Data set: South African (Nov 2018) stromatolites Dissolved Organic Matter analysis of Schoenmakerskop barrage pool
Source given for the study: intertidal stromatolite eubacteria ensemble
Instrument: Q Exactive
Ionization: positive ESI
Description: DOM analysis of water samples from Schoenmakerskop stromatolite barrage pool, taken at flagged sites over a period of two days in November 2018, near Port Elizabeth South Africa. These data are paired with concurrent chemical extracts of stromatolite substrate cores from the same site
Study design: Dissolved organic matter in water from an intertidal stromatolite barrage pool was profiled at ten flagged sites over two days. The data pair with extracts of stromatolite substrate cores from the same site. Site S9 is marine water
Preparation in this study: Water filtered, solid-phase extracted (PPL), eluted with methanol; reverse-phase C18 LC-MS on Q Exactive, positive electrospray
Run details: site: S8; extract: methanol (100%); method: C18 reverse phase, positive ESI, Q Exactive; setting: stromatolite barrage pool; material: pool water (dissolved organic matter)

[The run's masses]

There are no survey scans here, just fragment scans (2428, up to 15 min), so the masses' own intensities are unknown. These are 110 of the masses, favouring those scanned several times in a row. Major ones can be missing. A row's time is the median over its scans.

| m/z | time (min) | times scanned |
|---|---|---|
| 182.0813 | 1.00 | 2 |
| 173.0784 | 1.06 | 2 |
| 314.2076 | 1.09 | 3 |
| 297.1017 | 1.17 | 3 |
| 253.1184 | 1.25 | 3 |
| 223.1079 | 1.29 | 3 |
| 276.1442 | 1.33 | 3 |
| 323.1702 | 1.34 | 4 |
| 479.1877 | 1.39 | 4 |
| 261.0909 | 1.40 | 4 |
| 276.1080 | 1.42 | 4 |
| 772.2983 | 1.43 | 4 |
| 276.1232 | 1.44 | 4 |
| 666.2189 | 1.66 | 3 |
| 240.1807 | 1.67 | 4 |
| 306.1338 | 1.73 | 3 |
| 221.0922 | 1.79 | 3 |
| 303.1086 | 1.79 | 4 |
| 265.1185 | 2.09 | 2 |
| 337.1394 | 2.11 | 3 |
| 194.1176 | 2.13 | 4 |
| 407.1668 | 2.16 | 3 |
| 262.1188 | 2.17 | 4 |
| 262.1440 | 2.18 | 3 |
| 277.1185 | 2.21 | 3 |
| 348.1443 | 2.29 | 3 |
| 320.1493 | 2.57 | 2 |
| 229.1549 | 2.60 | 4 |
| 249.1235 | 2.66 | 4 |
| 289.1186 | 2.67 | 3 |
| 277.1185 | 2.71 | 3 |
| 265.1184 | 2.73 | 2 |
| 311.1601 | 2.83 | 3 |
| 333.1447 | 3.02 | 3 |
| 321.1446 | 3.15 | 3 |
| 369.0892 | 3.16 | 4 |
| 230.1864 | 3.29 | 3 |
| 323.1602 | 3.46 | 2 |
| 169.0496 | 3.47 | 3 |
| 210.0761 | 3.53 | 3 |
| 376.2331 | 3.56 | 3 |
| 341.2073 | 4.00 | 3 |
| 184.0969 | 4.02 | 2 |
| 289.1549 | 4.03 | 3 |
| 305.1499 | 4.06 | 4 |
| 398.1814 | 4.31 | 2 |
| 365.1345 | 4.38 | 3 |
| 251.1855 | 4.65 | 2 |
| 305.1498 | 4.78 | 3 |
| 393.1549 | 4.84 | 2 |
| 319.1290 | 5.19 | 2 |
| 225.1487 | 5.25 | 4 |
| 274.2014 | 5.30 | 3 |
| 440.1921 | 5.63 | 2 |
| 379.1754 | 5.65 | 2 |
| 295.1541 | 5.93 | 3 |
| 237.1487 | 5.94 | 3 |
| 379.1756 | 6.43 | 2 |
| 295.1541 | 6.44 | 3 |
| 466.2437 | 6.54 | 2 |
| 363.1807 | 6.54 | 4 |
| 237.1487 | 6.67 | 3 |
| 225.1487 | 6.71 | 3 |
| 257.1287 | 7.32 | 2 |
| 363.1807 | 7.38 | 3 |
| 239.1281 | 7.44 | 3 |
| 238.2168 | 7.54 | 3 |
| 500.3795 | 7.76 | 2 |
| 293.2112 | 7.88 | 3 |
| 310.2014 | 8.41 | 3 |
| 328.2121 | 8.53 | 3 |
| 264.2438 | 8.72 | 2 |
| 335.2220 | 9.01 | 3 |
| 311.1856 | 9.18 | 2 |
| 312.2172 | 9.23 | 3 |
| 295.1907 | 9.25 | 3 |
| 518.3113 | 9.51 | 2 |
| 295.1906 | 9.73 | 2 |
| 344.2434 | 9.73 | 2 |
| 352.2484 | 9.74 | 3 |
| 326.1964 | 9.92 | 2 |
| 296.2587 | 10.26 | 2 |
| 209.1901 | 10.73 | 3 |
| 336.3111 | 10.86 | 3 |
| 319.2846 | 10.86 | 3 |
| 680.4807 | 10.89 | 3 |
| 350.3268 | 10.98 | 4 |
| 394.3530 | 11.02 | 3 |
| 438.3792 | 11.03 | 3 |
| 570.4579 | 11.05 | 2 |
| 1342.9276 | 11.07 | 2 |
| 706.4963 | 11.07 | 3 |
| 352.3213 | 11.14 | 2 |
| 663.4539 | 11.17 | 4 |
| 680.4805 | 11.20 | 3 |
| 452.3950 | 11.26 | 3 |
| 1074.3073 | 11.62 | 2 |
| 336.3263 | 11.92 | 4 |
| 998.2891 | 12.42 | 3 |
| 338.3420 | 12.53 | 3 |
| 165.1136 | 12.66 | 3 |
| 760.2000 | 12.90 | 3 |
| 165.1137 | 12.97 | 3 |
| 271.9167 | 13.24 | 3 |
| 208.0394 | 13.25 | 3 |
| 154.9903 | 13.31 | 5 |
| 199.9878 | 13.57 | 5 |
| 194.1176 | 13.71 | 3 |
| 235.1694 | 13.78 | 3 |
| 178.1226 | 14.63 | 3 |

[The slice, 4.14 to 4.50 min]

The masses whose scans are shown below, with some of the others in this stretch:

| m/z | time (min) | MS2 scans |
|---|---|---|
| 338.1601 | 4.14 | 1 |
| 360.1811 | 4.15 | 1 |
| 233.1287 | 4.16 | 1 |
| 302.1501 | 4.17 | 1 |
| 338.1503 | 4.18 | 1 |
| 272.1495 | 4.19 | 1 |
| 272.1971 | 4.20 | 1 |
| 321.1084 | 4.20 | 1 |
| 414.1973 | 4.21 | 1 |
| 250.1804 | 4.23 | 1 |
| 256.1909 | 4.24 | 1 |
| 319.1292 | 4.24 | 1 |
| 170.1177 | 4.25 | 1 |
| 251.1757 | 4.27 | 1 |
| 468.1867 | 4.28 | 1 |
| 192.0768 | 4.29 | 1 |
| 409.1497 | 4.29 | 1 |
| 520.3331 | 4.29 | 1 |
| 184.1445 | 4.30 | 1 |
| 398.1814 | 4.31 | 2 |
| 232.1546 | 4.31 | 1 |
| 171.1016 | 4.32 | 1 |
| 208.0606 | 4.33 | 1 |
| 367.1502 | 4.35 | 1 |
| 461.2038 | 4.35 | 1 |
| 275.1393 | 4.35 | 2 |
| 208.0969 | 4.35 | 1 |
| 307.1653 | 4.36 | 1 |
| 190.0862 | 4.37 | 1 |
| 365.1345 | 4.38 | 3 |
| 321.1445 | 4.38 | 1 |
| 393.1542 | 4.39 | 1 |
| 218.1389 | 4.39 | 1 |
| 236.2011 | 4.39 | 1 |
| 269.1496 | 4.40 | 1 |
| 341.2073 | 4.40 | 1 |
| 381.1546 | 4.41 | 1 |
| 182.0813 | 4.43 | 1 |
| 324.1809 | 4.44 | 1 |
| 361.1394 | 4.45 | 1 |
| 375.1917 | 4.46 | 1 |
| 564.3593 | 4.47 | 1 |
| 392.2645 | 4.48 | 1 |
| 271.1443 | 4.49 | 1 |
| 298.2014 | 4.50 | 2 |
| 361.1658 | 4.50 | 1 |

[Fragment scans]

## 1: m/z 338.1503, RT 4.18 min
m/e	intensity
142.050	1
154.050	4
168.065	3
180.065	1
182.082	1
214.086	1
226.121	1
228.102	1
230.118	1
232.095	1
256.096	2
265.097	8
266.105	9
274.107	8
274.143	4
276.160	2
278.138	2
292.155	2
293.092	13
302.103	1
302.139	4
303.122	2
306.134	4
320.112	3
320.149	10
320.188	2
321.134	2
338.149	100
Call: [M+H]+ of C19H19N3O3; probably Zolpidem carboxylic acid, Cc1ccc2nc(-c3ccc(C(=O)O)cc3)c(CC(=O)N(C)C)n2c1 or a near isomer.

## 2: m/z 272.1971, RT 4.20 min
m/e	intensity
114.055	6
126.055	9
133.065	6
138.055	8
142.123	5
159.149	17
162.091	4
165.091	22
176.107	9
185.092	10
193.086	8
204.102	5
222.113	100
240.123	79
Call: Ion formula probably C13H26N3O3+. A better scan would help confirm this. Some main peaks are unassigned, so the spectrum may be mixed.

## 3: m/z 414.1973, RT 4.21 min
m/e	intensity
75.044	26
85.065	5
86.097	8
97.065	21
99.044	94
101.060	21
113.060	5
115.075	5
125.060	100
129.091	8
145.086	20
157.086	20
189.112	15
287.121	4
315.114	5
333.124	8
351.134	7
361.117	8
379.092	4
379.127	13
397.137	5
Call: C16H32NO11+; most likely C16H28O11 as [M+NH4]+. No structure assigned. Estimated probability 0.75.
Annotated peaks:
  m/z 189.112 C9H17O4+
  m/z 157.086 C8H13O3+
  m/z 145.086 C7H13O3+
  m/z 129.091 C7H13O2+
  m/z 125.060 C7H9O2+
  m/z 115.075 C6H11O2+
  m/z 113.060 C6H9O2+
  m/z 101.060 C5H9O2+
  m/z 99.044 C5H7O2+
  m/z 97.065 C6H9O+
  m/z 85.065 C5H9O+
  m/z 75.044 C3H7O2+

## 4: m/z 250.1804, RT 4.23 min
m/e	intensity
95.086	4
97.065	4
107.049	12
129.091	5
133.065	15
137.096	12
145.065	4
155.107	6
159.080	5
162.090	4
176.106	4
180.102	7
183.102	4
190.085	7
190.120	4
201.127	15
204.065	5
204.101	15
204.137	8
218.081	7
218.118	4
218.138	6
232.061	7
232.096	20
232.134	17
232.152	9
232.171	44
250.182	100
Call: By mass alone: 155.107 C9H15O2+, 137.096 C9H13O+, 129.091 C7H13O2+, 107.049 C7H7O+, 97.065 C6H9O+, 95.086 C7H11+. Formula: undetermined. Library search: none.

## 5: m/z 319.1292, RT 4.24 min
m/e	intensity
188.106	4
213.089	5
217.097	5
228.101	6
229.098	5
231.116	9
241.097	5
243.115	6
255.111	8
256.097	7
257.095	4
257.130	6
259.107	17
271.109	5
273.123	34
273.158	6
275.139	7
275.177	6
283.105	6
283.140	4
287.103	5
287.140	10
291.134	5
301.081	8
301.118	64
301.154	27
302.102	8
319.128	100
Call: Ion formula probably C16H19N2O5+. Estimated probability 0.65.
Annotated peaks:
  m/z 319.128 C16H19N2O5+ precursor
  m/z 302.102 C16H16NO5+ loss of NH3
  m/z 301.118 C16H17N2O4+ loss of H2O
  m/z 291.134 C15H19N2O4+ loss of CO
  m/z 287.103 C15H15N2O4+ loss of CH4O
  m/z 275.139 C15H19N2O3+ loss of CO2
  m/z 273.123 C15H17N2O3+ loss of CH2O2
  m/z 271.109 C15H15N2O3+ loss of CH4O2
  m/z 259.107 C14H15N2O3+ loss of C2H4O2
  m/z 256.097 C15H14NO3+ loss of CH5NO2
  m/z 241.097 C14H13N2O2+ loss of C2H6O3
  m/z 229.098 C13H13N2O2+ loss of C3H6O3
  m/z 228.101 C14H14NO2+ loss of C2H5NO3
  m/z 217.097 C12H13N2O2+
  m/z 188.106 C12H14NO+

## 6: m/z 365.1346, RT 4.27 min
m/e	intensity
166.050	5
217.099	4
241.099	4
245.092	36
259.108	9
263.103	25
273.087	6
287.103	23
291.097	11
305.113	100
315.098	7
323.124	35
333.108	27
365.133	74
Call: C17H21N2O7+; most likely C17H20N2O7 as [M+H]+. No structure assigned. Estimated probability 0.86.
Annotated peaks:
  m/z 365.133 C17H21N2O7+ precursor
  m/z 333.108 C16H17N2O6+ loss of CH4O
  m/z 323.124 C15H19N2O6+ loss of C2H2O
  m/z 315.098 C16H15N2O5+
  m/z 305.113 C15H17N2O5+ loss of C2H4O2
  m/z 291.097 C14H15N2O5+ loss of C3H6O2
  m/z 287.103 C15H15N2O4+ loss of C2H6O3
  m/z 273.087 C14H13N2O4+ loss of C3H8O3
  m/z 263.103 C13H15N2O4+
  m/z 259.108 C14H15N2O3+
  m/z 245.092 C13H13N2O3+
  m/z 166.050 C8H8NO3+

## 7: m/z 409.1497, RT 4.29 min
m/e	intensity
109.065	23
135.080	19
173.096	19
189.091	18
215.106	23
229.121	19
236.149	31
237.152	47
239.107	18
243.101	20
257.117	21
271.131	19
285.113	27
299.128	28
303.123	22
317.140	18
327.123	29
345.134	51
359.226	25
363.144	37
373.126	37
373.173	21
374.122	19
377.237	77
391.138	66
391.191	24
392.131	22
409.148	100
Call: The ion is C20H25O9+. Estimated probability 0.97.
Annotated peaks:
  m/z 409.148 C20H25O9+ precursor
  m/z 391.138 C20H23O8+ loss of H2O
  m/z 363.144 C19H23O7+ loss of CH2O2
  m/z 345.134 C19H21O6+ loss of CH2O2 + H2O
  m/z 327.123 C19H19O5+
  m/z 303.123 C17H19O5+
  m/z 299.128 C18H19O4+
  m/z 257.117 C16H17O3+
  m/z 243.101 C15H15O3+
  m/z 239.107 C16H15O2+
  m/z 215.106 C14H15O2+
  m/z 189.091 C12H13O2+
  m/z 173.096 C12H13O+
  m/z 135.080 C9H11O+
  m/z 109.065 C7H9O+

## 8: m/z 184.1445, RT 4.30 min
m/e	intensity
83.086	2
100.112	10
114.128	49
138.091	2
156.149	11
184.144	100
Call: C9H18N3O+; most likely C9H17N3O as [M+H]+. No structure assigned. Estimated probability 0.88. Likely class: Carboxylic acids and derivatives.
Annotated peaks:
  m/z 184.144 C9H18N3O+ precursor
  m/z 156.149 C8H18N3+ loss of CO
  m/z 138.091 C8H12NO+ loss of CH6N2
  m/z 114.128 C7H16N+ loss of C2H2N2O
  m/z 100.112 C6H14N+ loss of C3H4N2O
  m/z 83.086 C6H11+
Candidates for C9H17N3O [M+H]+, with the chance of each:
  CCCCCC1C(=O)N=C(N)N1C (in silico) (16%)
  none of these (84%)

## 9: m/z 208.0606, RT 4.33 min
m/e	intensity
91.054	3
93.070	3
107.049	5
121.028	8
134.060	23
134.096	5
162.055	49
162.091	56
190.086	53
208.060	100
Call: Ion formula probably C10H10NO4+. The call may need more than this one scan.

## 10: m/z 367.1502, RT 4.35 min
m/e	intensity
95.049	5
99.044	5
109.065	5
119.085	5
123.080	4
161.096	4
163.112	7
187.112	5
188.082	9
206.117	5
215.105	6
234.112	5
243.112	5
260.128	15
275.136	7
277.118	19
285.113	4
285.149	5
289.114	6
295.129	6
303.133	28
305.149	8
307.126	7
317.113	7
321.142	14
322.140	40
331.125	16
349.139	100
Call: Losses from the precursor: H2O to 349.139, CH2O2 + H2O to 303.133. By mass alone: 163.112 C11H15O+, 109.065 C7H9O+, 99.044 C5H7O2+. Formula: undetermined. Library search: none.

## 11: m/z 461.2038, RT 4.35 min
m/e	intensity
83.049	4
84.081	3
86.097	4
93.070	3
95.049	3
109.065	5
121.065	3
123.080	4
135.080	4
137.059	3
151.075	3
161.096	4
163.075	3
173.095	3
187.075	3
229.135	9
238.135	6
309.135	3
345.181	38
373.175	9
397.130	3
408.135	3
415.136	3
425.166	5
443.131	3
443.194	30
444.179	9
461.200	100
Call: Losses from the precursor: H2O to 443.194. Formula candidates: C22H29N4O7+, score 0.74. If right, neutral C22H28N4O7, [M+H]+. If C22H29N4O7+: fragments: 443.194 C22H27N4O6+, 373.175 C20H25N2O5+, 345.181 C19H25N2O4+, 309.135 C17H17N4O2+, 238.135 C15H16N3+, 187.075 C12H11O2+, 173.095 C12H13O+, 163.075 C10H11O2+, 161.096 C11H13O+, 151.075 C9H11O2+, 137.059 C8H9O2+, 135.080 C9H11O+, 123.080 C8H11O+, 121.065 C8H9O+, 109.065 C7H9O+, 95.049 C6H7O+, 93.070 C7H9+, 86.097 C5H12N+, 84.081 C5H10N+, 83.049 C5H7O+. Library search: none.

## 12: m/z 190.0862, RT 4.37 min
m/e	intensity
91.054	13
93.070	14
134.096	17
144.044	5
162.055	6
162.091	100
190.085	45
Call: The ion is C11H12NO2+. Estimated probability 1.00.
Annotated peaks:
  m/z 190.085 C11H12NO2+ precursor
  m/z 162.091 C10H12NO+ loss of CO
  m/z 162.055 C9H8NO2+ loss of C2H4
  m/z 144.044 C9H6NO+ loss of C2H6O
  m/z 134.096 C9H12N+ loss of C2O2
  m/z 93.070 C7H9+ loss of C4H3NO2
  m/z 91.054 C7H7+ loss of C4H5NO2

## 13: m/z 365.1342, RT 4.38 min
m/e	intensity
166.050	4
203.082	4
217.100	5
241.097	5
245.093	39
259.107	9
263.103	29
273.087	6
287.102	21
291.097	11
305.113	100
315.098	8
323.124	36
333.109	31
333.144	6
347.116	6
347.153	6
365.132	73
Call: Losses from the precursor: CH4O to 333.109, C2H2O to 323.124, C2H4O2 to 305.113. Formula candidates: C17H21N2O7+, score 0.58. If right, neutral C17H20N2O7, [M+H]+. If C17H21N2O7+: peaks explained: 333.109 C16H17N2O6+, 323.124 C15H19N2O6+, 315.098 C16H15N2O5+, 305.113 C15H17N2O5+, 291.097 C14H15N2O5+, 287.102 C15H15N2O4+, 273.087 C14H13N2O4+, 263.103 C13H15N2O4+, 259.107 C14H15N2O3+, 245.093 C13H13N2O3+, 241.097 C14H13N2O2+, 203.082 C11H11N2O2+, 166.050 C8H8NO3+. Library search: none.

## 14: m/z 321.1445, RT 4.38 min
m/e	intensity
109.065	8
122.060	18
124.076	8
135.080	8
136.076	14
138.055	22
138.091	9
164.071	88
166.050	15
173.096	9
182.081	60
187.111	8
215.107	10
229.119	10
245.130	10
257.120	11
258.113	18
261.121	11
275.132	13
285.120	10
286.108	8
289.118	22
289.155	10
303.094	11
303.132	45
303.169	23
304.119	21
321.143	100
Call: The ion is C16H21N2O5+. Estimated probability 0.97.
Annotated peaks:
  m/z 321.143 C16H21N2O5+ precursor
  m/z 304.119 C16H18NO5+ loss of NH3
  m/z 289.118 C15H17N2O4+ loss of CH4O
  m/z 286.108 C16H16NO4+ loss of H2O + NH3
  m/z 258.113 C15H16NO3+ loss of CH5NO2
  m/z 215.107 C14H15O2+
  m/z 187.111 C13H15O+
  m/z 182.081 C9H12NO3+
  m/z 173.096 C12H13O+
  m/z 166.050 C8H8NO3+
  m/z 164.071 C9H10NO2+
  m/z 138.091 C8H12NO+
  m/z 138.055 C7H8NO2+
  m/z 136.076 C8H10NO+
  m/z 135.080 C9H11O+
  m/z 124.076 C7H10NO+
  m/z 122.060 C7H8NO+
  m/z 109.065 C7H9O+

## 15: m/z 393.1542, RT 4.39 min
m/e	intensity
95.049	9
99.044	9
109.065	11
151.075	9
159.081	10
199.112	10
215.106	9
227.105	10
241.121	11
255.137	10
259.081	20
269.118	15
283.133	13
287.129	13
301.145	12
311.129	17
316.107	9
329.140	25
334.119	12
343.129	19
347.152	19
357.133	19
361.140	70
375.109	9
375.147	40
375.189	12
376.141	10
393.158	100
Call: Losses from the precursor: 2 H2O to 357.133. By mass alone: 109.065 C7H9O+, 99.044 C5H7O2+, 95.049 C6H7O+. Formula: undetermined. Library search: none.

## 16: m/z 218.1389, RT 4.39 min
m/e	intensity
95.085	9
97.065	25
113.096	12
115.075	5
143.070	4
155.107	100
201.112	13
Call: The ion is C10H20NO4+. Estimated probability 1.00.
Annotated peaks:
  m/z 201.112 C10H17O4+ loss of NH3
  m/z 155.107 C9H15O2+ loss of CH5NO2
  m/z 143.070 C7H11O3+ loss of C3H9NO
  m/z 115.075 C6H11O2+
  m/z 113.096 C7H13O+
  m/z 97.065 C6H9O+
  m/z 95.085 C7H11+

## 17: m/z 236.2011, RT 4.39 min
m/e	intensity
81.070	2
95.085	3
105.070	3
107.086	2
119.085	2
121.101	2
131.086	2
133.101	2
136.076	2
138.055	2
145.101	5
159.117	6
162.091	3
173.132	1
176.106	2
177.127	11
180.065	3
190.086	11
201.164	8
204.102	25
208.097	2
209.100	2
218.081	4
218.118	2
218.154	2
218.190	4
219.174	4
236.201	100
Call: Ion formula probably C15H26NO+.

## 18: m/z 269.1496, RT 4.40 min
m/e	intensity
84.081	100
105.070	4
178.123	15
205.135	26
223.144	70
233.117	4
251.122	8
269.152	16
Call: C13H21N2O4+; most likely C13H20N2O4 as [M+H]+. No structure assigned. Estimated probability 0.92. Likely class: Carboxylic acids and derivatives.
Annotated peaks:
  m/z 269.152 C13H21N2O4+ precursor
  m/z 223.144 C12H19N2O2+ loss of CH2O2
  m/z 178.123 C11H16NO+ loss of C2H5NO3
  m/z 105.070 C8H9+
  m/z 84.081 C5H10N+
Candidates for C13H20N2O4 [M+H]+, with the chance of each:
  C#CC1CCOC1C(=O)NCCCCC(N)C(=O)O (10%)
  none of these (90%)

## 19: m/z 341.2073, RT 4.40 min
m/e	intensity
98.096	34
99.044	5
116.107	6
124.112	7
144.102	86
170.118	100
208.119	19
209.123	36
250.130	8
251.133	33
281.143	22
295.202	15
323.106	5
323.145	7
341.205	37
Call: Perindoprilat, CCCC(NC(C)C(=O)N1C(C(=O)O)CC2CCCCC21)C(=O)O or a close isomer (C17H28N2O5, [M+H]+). Estimated probability 0.92. Likely class: Carboxylic acids and derivatives.
Annotated peaks:
  m/z 341.205 C17H29N2O5+ precursor
  m/z 295.202 C16H27N2O3+ loss of CH2O2
  m/z 170.118 C9H16NO2+
  m/z 144.102 C7H14NO2+
  m/z 124.112 C8H14N+
  m/z 116.107 C6H14NO+
  m/z 99.044 C5H7O2+
  m/z 98.096 C6H12N+

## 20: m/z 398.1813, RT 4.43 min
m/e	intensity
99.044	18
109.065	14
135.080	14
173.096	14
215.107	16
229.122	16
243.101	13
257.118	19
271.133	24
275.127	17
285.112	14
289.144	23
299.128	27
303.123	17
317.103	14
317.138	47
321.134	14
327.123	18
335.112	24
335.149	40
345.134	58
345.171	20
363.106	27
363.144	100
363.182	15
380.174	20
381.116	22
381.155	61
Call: The ion is C19H28NO8+. Estimated probability 1.00.
Annotated peaks:
  m/z 381.155 C19H25O8+ loss of NH3
  m/z 363.144 C19H23O7+ loss of H2O + NH3
  m/z 345.134 C19H21O6+ loss of 2 H2O + NH3
  m/z 335.149 C18H23O6+ loss of CH5NO2
  m/z 335.112 C17H19O7+
  m/z 327.123 C19H19O5+
  m/z 321.134 C17H21O6+ loss of C2H7NO2
  m/z 317.138 C18H21O5+
  m/z 317.103 C17H17O6+
  m/z 303.123 C17H19O5+
  m/z 299.128 C18H19O4+
  m/z 289.144 C17H21O4+
  m/z 285.112 C17H17O4+
  m/z 275.127 C16H19O4+
  m/z 271.133 C17H19O3+
  m/z 257.118 C16H17O3+
  m/z 229.122 C15H17O2+
  m/z 215.107 C14H15O2+
  m/z 173.096 C12H13O+
  m/z 135.080 C9H11O+
  m/z 109.065 C7H9O+
  m/z 99.044 C5H7O2+

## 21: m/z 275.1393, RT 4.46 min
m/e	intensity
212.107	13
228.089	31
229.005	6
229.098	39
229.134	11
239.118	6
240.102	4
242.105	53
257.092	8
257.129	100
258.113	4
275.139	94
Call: C15H19N2O3+; most likely C15H18N2O3 as [M+H]+. No structure assigned. Estimated probability 0.92.
Annotated peaks:
  m/z 275.139 C15H19N2O3+ precursor
  m/z 258.113 C15H16NO3+ loss of NH3
  m/z 257.129 C15H17N2O2+ loss of H2O
  m/z 242.105 C14H14N2O2+•
  m/z 240.102 C15H14NO2+ loss of H2O + NH3
  m/z 239.118 C15H15N2O+ loss of 2 H2O
  m/z 229.134 C14H17N2O+ loss of CH2O2
  m/z 229.098 C13H13N2O2+ loss of C2H6O
  m/z 228.089 C13H12N2O2+•
  m/z 212.107 C14H14NO+ loss of CH5NO2

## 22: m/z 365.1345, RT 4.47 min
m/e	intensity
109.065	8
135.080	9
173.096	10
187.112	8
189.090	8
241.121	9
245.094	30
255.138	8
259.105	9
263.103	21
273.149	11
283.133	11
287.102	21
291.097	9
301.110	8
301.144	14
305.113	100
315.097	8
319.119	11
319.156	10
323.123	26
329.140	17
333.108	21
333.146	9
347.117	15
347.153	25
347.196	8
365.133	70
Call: C17H21N2O7+; most likely C17H20N2O7 as [M+H]+. No structure assigned. A better scan would help confirm this. Estimated probability 0.71.
Annotated peaks:
  m/z 365.133 C17H21N2O7+ precursor
  m/z 333.108 C16H17N2O6+ loss of CH4O
  m/z 323.123 C15H19N2O6+ loss of C2H2O
  m/z 315.097 C16H15N2O5+
  m/z 305.113 C15H17N2O5+ loss of C2H4O2
  m/z 291.097 C14H15N2O5+ loss of C3H6O2
  m/z 287.102 C15H15N2O4+ loss of C2H6O3
  m/z 263.103 C13H15N2O4+
  m/z 189.090 C12H13O2+
  m/z 187.112 C13H15O+
  m/z 173.096 C12H13O+
  m/z 135.080 C9H11O+
  m/z 109.065 C7H9O+

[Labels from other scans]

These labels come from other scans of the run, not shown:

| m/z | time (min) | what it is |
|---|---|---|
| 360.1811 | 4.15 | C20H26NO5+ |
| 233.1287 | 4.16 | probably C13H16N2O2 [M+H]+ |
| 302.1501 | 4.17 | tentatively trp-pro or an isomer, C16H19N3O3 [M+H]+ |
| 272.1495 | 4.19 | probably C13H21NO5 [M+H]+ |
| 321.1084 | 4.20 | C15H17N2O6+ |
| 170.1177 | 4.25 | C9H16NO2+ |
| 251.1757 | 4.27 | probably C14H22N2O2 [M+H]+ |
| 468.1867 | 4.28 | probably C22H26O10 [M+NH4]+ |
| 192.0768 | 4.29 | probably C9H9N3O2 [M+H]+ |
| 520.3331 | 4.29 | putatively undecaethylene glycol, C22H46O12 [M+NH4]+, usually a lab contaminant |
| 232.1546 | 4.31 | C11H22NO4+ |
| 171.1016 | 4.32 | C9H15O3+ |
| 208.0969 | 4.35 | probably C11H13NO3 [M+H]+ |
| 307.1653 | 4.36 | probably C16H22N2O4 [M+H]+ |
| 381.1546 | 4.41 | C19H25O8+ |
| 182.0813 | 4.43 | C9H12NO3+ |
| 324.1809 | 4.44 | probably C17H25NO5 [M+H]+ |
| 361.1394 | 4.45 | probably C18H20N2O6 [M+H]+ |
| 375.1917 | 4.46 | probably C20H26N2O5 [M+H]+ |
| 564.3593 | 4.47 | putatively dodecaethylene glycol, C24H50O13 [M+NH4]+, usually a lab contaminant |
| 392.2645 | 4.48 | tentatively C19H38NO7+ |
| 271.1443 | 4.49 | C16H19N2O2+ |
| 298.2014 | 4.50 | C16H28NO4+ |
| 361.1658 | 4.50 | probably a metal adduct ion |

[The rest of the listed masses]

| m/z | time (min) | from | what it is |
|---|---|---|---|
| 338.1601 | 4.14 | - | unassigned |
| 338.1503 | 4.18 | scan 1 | likely Zolpidem carboxylic acid or an isomer, C19H19N3O3 [M+H]+ |
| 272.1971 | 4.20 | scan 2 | tentatively C13H26N3O3+ (the spectrum may be mixed) |
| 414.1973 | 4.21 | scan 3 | probably C16H28O11 [M+NH4]+ |
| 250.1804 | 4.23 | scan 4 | unassigned |
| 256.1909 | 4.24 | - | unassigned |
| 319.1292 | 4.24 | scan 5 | tentatively C16H19N2O5+ |
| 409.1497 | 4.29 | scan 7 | C20H25O9+ |
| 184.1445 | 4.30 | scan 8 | probably C9H17N3O [M+H]+ |
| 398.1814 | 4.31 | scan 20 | C19H28NO8+ |
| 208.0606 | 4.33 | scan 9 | tentatively C10H10NO4+ |
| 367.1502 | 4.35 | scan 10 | unassigned |
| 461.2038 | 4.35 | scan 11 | unassigned |
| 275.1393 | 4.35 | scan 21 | probably C15H18N2O3 [M+H]+ |
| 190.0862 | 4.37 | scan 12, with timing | probably [M+H-H2O]+ of the molecule that gives 208.0969 (C11H13NO3) |
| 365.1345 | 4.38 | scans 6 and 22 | probably C17H20N2O7 [M+H]+ |
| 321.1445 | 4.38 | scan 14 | C16H21N2O5+ |
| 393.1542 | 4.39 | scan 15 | unassigned |
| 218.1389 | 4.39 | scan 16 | C10H20NO4+ |
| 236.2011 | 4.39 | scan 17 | tentatively C15H26NO+ |
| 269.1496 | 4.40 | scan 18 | probably C13H20N2O4 [M+H]+ |
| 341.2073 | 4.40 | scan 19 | Perindoprilat or an isomer, C17H28N2O5 [M+H]+ |

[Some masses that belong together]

- At 4.35 min, 2 masses probably come from one molecule, C11H13NO3: 208.0969 [M+H]+ and 190.0862 [M+H-H2O]+.